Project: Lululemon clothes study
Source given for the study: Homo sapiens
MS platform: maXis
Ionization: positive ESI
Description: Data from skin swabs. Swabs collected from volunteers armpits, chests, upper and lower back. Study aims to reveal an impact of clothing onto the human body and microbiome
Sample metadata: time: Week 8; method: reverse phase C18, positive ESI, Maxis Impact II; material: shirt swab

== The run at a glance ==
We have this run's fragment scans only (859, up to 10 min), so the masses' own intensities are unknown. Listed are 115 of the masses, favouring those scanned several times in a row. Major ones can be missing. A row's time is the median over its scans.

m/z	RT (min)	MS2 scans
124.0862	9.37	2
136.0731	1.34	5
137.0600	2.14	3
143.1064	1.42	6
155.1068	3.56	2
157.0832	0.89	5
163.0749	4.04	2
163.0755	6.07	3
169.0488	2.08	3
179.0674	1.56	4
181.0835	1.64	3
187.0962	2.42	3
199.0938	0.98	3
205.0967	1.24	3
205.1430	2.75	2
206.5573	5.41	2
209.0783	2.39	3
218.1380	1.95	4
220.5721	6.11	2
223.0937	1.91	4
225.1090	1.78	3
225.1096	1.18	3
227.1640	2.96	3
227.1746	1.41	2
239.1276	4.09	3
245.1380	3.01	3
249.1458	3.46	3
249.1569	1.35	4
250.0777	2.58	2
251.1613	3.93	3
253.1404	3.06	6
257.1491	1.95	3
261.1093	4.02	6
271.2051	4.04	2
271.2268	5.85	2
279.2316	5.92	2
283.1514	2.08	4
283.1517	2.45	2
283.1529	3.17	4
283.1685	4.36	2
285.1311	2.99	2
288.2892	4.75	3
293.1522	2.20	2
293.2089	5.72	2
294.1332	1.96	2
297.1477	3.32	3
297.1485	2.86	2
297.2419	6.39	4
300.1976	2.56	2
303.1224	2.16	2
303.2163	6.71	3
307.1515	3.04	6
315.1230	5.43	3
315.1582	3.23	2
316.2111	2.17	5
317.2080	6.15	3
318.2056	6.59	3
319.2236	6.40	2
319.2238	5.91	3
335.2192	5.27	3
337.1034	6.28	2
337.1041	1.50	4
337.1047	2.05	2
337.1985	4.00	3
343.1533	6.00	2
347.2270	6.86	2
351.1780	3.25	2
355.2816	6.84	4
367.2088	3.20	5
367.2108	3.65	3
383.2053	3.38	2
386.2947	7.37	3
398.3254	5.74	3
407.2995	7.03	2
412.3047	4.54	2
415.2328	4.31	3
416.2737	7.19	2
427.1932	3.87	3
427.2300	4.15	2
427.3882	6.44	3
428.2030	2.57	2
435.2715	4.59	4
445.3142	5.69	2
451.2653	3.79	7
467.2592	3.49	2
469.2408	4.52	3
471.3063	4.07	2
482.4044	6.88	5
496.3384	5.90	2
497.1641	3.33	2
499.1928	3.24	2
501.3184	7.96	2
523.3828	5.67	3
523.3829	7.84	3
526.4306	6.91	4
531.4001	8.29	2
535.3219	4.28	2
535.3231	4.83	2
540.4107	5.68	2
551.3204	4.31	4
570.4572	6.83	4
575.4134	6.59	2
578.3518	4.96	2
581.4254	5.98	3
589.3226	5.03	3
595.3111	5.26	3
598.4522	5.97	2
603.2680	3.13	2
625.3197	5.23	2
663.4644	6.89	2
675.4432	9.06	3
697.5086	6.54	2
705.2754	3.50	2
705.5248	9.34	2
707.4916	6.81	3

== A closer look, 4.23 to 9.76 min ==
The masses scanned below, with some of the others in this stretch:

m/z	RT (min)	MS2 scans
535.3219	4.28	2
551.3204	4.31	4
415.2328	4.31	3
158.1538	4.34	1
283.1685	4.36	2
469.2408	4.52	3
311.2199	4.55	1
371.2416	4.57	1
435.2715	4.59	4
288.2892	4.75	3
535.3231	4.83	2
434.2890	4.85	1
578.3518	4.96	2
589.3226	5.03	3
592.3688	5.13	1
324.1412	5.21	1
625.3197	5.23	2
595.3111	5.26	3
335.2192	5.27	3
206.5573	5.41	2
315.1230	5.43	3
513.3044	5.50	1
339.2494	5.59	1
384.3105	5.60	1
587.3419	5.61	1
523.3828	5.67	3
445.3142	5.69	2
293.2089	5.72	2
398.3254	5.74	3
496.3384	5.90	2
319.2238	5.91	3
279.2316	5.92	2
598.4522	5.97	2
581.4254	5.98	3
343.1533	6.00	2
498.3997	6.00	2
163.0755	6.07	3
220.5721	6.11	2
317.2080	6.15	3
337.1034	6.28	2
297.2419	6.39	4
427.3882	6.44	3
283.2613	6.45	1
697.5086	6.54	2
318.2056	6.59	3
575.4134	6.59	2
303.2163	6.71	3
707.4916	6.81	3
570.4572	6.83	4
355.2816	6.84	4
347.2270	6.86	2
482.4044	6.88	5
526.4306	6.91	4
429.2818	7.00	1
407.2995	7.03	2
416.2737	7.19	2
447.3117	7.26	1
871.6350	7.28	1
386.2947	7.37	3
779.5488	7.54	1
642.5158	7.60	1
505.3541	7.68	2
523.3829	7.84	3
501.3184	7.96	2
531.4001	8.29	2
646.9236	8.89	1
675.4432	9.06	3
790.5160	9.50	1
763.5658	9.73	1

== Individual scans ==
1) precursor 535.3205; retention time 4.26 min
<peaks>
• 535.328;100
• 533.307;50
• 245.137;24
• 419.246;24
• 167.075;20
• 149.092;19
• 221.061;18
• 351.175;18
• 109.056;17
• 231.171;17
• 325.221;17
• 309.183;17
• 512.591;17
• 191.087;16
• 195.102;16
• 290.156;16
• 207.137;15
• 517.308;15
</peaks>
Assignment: Neutral losses: H2O to 517.308. Ranked ion formulas (unconfirmed): C25H47N2O10+, score 0.34.

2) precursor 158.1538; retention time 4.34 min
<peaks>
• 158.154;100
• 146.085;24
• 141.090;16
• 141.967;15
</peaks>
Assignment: Ion formula probably C9H20NO+.

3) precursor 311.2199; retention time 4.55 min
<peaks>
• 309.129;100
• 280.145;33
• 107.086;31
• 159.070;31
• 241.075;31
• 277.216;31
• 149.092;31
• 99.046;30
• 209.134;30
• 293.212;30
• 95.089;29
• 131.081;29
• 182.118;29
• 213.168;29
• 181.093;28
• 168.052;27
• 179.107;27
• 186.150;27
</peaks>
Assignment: Ion formula probably C18H31O4+. A better scan would help confirm this. Much of the strong signal is not assigned to this ion.

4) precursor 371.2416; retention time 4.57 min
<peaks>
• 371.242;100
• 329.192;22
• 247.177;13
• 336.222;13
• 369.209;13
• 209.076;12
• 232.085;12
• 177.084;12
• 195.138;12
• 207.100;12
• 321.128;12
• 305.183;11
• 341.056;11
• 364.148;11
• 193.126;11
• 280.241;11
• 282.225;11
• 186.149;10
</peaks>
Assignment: Ion formula probably C18H36NaO6+. Another ion of the same compound would help confirm this. Much of the strong signal is not assigned to this ion.

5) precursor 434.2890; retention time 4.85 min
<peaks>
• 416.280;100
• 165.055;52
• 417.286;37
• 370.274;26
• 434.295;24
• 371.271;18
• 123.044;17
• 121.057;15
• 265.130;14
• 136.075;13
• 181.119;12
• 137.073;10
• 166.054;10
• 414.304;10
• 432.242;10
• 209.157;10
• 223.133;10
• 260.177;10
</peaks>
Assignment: Ion formula probably C25H40NO5+. Confidence 0.81.
Peaks: 123.044 C7H7O2+ | 136.075 C8H10NO+ | 165.055 C9H9O3+ | 223.133 C13H19O3+ | 370.274 C24H36NO2+ loss of CH2O2 + H2O | 416.280 C25H38NO4+ loss of H2O | 434.295 precursor

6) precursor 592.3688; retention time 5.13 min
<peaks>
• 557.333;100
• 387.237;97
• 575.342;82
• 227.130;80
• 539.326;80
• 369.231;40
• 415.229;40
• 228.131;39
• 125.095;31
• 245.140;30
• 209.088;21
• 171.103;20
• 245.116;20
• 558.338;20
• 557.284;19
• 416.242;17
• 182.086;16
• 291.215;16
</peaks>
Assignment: Ion formula C29H54NO11+; adduct and structure open. A better scan would help confirm this. Confidence 0.94.
Peaks: 125.095 C8H13O+ | 171.103 C9H15O3+ | 245.116 C15H17O3+ | 245.140 C12H21O5+ | 291.215 C15H31O5+ | 369.231 C20H33O6+ | 387.237 C20H35O7+ | 415.229 C21H35O8+ | 539.326 C29H47O9+ loss of 2 H2O + NH3 | 557.333 C29H49O10+ loss of H2O + NH3 | 575.342 C29H51O11+ loss of NH3

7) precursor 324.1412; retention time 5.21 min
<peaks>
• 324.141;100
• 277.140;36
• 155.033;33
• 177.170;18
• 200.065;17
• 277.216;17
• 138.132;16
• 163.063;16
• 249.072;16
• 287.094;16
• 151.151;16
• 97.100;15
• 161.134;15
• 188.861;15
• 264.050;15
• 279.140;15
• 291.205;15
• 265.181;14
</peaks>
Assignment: Fragments with one fitting formula: 97.100 C7H13+.

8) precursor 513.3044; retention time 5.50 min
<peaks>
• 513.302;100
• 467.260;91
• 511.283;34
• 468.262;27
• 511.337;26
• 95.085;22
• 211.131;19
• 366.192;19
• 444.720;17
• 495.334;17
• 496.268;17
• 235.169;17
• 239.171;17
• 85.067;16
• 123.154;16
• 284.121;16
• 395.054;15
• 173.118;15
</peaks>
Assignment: Neutral losses: C2H6O to 467.260.

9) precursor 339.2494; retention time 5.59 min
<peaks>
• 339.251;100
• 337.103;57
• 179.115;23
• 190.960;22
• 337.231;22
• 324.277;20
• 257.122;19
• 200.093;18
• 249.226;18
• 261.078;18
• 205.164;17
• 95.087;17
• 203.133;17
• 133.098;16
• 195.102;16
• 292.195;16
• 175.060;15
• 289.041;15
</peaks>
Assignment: Ion formula probably C18H36NaO4+. Another ion of the same compound would help confirm this. Much of the strong signal is not assigned to this ion.

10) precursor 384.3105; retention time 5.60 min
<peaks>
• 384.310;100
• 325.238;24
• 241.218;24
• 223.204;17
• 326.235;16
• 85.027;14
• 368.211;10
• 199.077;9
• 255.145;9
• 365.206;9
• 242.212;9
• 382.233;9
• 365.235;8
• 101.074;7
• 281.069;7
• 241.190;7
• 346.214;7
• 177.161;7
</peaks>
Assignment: Ion formula probably C22H42NO4+.

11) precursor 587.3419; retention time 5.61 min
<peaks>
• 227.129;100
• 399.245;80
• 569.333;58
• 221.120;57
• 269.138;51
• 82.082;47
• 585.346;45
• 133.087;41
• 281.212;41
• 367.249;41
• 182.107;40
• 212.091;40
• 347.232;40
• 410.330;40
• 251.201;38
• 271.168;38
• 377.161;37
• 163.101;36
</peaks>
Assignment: Ion formula probably C30H51O11+. A better scan would help confirm this.

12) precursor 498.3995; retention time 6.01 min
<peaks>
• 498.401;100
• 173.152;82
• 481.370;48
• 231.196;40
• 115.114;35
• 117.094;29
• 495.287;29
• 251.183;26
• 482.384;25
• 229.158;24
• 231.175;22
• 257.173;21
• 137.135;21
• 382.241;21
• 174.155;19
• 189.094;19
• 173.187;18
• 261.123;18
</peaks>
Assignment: Ion formula C25H56NO8+; adduct and structure open. A better scan would help confirm this.

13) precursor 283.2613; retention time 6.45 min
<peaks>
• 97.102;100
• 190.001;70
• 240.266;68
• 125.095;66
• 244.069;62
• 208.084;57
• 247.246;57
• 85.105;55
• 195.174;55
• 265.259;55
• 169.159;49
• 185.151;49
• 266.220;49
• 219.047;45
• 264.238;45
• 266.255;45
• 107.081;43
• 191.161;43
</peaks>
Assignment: Ion formula probably C18H35O2+. A better scan would help confirm this. Much of the strong signal is not assigned to this ion.

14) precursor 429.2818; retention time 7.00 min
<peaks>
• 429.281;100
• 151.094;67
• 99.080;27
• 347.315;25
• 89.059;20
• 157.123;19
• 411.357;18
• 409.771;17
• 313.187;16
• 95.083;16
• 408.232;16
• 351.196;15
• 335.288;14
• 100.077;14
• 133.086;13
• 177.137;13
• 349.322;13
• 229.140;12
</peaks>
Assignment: Ion formula probably C20H43O7S+. The selected precursor is its M+2 isotope peak.

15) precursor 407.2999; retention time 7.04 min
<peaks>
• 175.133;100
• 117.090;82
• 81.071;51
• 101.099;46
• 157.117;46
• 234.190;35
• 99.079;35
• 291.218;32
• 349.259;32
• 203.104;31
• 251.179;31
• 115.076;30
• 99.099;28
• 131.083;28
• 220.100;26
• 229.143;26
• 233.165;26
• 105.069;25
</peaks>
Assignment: Ion formula C21H43O7+; adduct and structure open. A better scan would help confirm this. Much of the strong signal is not assigned to this ion.

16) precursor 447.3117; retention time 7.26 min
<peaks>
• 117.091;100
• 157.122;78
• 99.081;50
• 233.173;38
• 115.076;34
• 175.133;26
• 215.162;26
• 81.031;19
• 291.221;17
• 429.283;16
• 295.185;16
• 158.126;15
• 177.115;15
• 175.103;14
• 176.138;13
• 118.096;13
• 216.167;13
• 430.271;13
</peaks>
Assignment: Unassigned.

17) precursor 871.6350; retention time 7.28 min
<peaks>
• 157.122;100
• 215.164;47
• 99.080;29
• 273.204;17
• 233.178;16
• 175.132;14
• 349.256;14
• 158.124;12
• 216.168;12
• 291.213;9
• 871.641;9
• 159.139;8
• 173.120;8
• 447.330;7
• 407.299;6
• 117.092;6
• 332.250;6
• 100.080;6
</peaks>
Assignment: Ion formula probably C45H91O15+. Confidence 0.54.
Structure candidates for C45H90O15 [M+H]+, most likely first: C=CCOCC(C)OCC(C)OCC(C)OCC(C)OCC(C)OCC(C)OCC(C)OCC(C)OCC(C)OCC(C)OCC(C)OCC(C)OCC(C)OCC(C)O (in silico) 6% | C=CCOC(C)COC(C)COC(C)COC(C)COC(C)COC(C)COC(C)COC(C)COC(C)COC(C)COC(C)COC(C)COC(C)COC(C)CO (in silico) 4% | not listed 90%
Peaks: 99.080 C6H11O+ | 117.092 C6H13O2+ | 157.122 C9H17O2+ | 159.139 C9H19O2+ | 175.132 C9H19O3+ | 215.164 C12H23O3+ | 273.204 C15H29O4+ | 291.213 C22H27+ | 871.641 precursor

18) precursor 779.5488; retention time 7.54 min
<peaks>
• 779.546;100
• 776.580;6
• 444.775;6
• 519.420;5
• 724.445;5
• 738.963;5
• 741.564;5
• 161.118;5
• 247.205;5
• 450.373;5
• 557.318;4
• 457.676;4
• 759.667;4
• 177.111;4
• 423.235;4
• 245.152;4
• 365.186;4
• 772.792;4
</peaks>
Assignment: Ion formula probably C39H80NaO13+. Another ion of the same compound would help confirm this.

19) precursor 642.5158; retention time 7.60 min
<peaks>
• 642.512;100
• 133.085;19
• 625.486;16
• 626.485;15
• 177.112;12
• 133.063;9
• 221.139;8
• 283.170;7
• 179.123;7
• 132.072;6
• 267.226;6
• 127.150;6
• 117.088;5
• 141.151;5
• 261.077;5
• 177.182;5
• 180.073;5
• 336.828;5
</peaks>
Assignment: Ion formula probably C33H72NO10+.

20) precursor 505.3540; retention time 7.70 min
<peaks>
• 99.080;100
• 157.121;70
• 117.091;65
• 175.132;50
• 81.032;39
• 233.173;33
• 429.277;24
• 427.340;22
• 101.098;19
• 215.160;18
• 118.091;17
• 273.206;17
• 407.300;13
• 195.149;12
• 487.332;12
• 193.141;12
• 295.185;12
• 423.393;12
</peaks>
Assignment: Unassigned.

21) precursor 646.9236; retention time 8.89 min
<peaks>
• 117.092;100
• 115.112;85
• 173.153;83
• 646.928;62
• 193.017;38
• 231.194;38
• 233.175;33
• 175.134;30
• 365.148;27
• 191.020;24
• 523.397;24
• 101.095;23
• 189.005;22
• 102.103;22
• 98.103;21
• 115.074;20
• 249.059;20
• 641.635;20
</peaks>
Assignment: Fragments with one fitting formula: 102.103 C4H12N3+.

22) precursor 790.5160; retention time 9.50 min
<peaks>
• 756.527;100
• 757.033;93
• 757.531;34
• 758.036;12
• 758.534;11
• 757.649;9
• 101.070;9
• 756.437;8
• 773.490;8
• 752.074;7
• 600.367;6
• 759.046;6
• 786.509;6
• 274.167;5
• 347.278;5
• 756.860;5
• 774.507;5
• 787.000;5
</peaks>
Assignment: Neutral losses: H2S to 756.527. Fragments with one fitting formula: 101.070 C4H9N2O+.

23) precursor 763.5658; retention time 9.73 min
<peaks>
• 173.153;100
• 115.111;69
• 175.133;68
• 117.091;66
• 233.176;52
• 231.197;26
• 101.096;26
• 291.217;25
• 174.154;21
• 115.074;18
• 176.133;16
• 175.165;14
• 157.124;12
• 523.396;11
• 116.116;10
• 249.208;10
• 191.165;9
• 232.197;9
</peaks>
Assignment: Fragments with one fitting formula: 157.124 C9H17O2+.

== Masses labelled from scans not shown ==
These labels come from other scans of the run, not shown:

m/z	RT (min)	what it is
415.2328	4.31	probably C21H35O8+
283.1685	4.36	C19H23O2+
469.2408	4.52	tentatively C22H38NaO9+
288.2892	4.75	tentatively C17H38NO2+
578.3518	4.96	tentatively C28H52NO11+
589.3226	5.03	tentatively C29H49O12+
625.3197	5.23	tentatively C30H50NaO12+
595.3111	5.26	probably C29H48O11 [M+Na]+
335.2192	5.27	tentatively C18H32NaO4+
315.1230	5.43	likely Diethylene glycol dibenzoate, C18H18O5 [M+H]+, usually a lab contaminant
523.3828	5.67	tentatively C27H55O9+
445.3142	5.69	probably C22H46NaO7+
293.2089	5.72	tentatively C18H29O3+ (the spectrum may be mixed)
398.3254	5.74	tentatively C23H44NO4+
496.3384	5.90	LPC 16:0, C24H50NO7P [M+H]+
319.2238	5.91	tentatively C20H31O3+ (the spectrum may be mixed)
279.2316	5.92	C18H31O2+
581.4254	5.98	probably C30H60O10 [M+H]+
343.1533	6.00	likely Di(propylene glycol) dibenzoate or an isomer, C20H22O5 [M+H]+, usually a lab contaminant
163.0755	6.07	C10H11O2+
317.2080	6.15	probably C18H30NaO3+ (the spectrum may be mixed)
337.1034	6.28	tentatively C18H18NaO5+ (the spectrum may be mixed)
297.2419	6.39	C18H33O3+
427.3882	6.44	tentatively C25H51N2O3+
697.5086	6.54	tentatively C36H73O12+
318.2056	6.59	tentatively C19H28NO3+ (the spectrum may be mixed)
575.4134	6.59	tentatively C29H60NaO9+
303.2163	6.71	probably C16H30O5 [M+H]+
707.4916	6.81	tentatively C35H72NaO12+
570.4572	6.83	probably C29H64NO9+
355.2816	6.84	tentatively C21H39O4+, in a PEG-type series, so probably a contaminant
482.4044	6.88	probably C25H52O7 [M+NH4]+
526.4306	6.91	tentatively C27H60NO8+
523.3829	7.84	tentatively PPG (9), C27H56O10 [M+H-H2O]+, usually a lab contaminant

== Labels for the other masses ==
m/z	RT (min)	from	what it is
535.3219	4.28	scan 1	unknown
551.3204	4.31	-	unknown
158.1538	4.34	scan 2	tentatively C9H20NO+
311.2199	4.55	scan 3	tentatively C18H31O4+ (the spectrum may be mixed)
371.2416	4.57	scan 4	tentatively C18H36NaO6+ (the spectrum may be mixed)
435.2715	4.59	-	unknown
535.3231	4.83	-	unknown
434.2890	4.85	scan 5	tentatively C25H40NO5+
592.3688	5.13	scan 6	probably C29H54NO11+
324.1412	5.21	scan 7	unknown
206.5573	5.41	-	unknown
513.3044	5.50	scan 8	unknown
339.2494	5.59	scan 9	tentatively C18H36NaO4+ (the spectrum may be mixed)
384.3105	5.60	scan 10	tentatively C22H42NO4+
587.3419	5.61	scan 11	tentatively C30H51O11+
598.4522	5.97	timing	probably [M+NH4]+ of the molecule that gives 581.4254 (C30H60O10)
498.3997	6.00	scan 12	probably C25H56NO8+
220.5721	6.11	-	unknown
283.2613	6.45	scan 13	tentatively C18H35O2+ (the spectrum may be mixed)
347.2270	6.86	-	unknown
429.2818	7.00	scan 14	perhaps an isotope peak of C20H43O7S+
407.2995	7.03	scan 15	probably C21H43O7+ (the spectrum may be mixed)
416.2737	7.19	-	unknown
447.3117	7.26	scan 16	unknown
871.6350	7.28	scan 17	tentatively C45H91O15+
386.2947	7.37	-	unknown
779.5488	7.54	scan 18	tentatively C39H80NaO13+
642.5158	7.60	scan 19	tentatively C33H72NO10+
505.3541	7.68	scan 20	unknown
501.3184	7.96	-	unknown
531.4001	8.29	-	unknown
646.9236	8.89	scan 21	unknown
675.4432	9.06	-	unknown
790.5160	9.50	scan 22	unknown
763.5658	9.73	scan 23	unknown

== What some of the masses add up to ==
- At 5.98 min, 2 masses probably come from one molecule, C30H60O10: 581.4254 [M+H]+ and 598.4522 [M+NH4]+.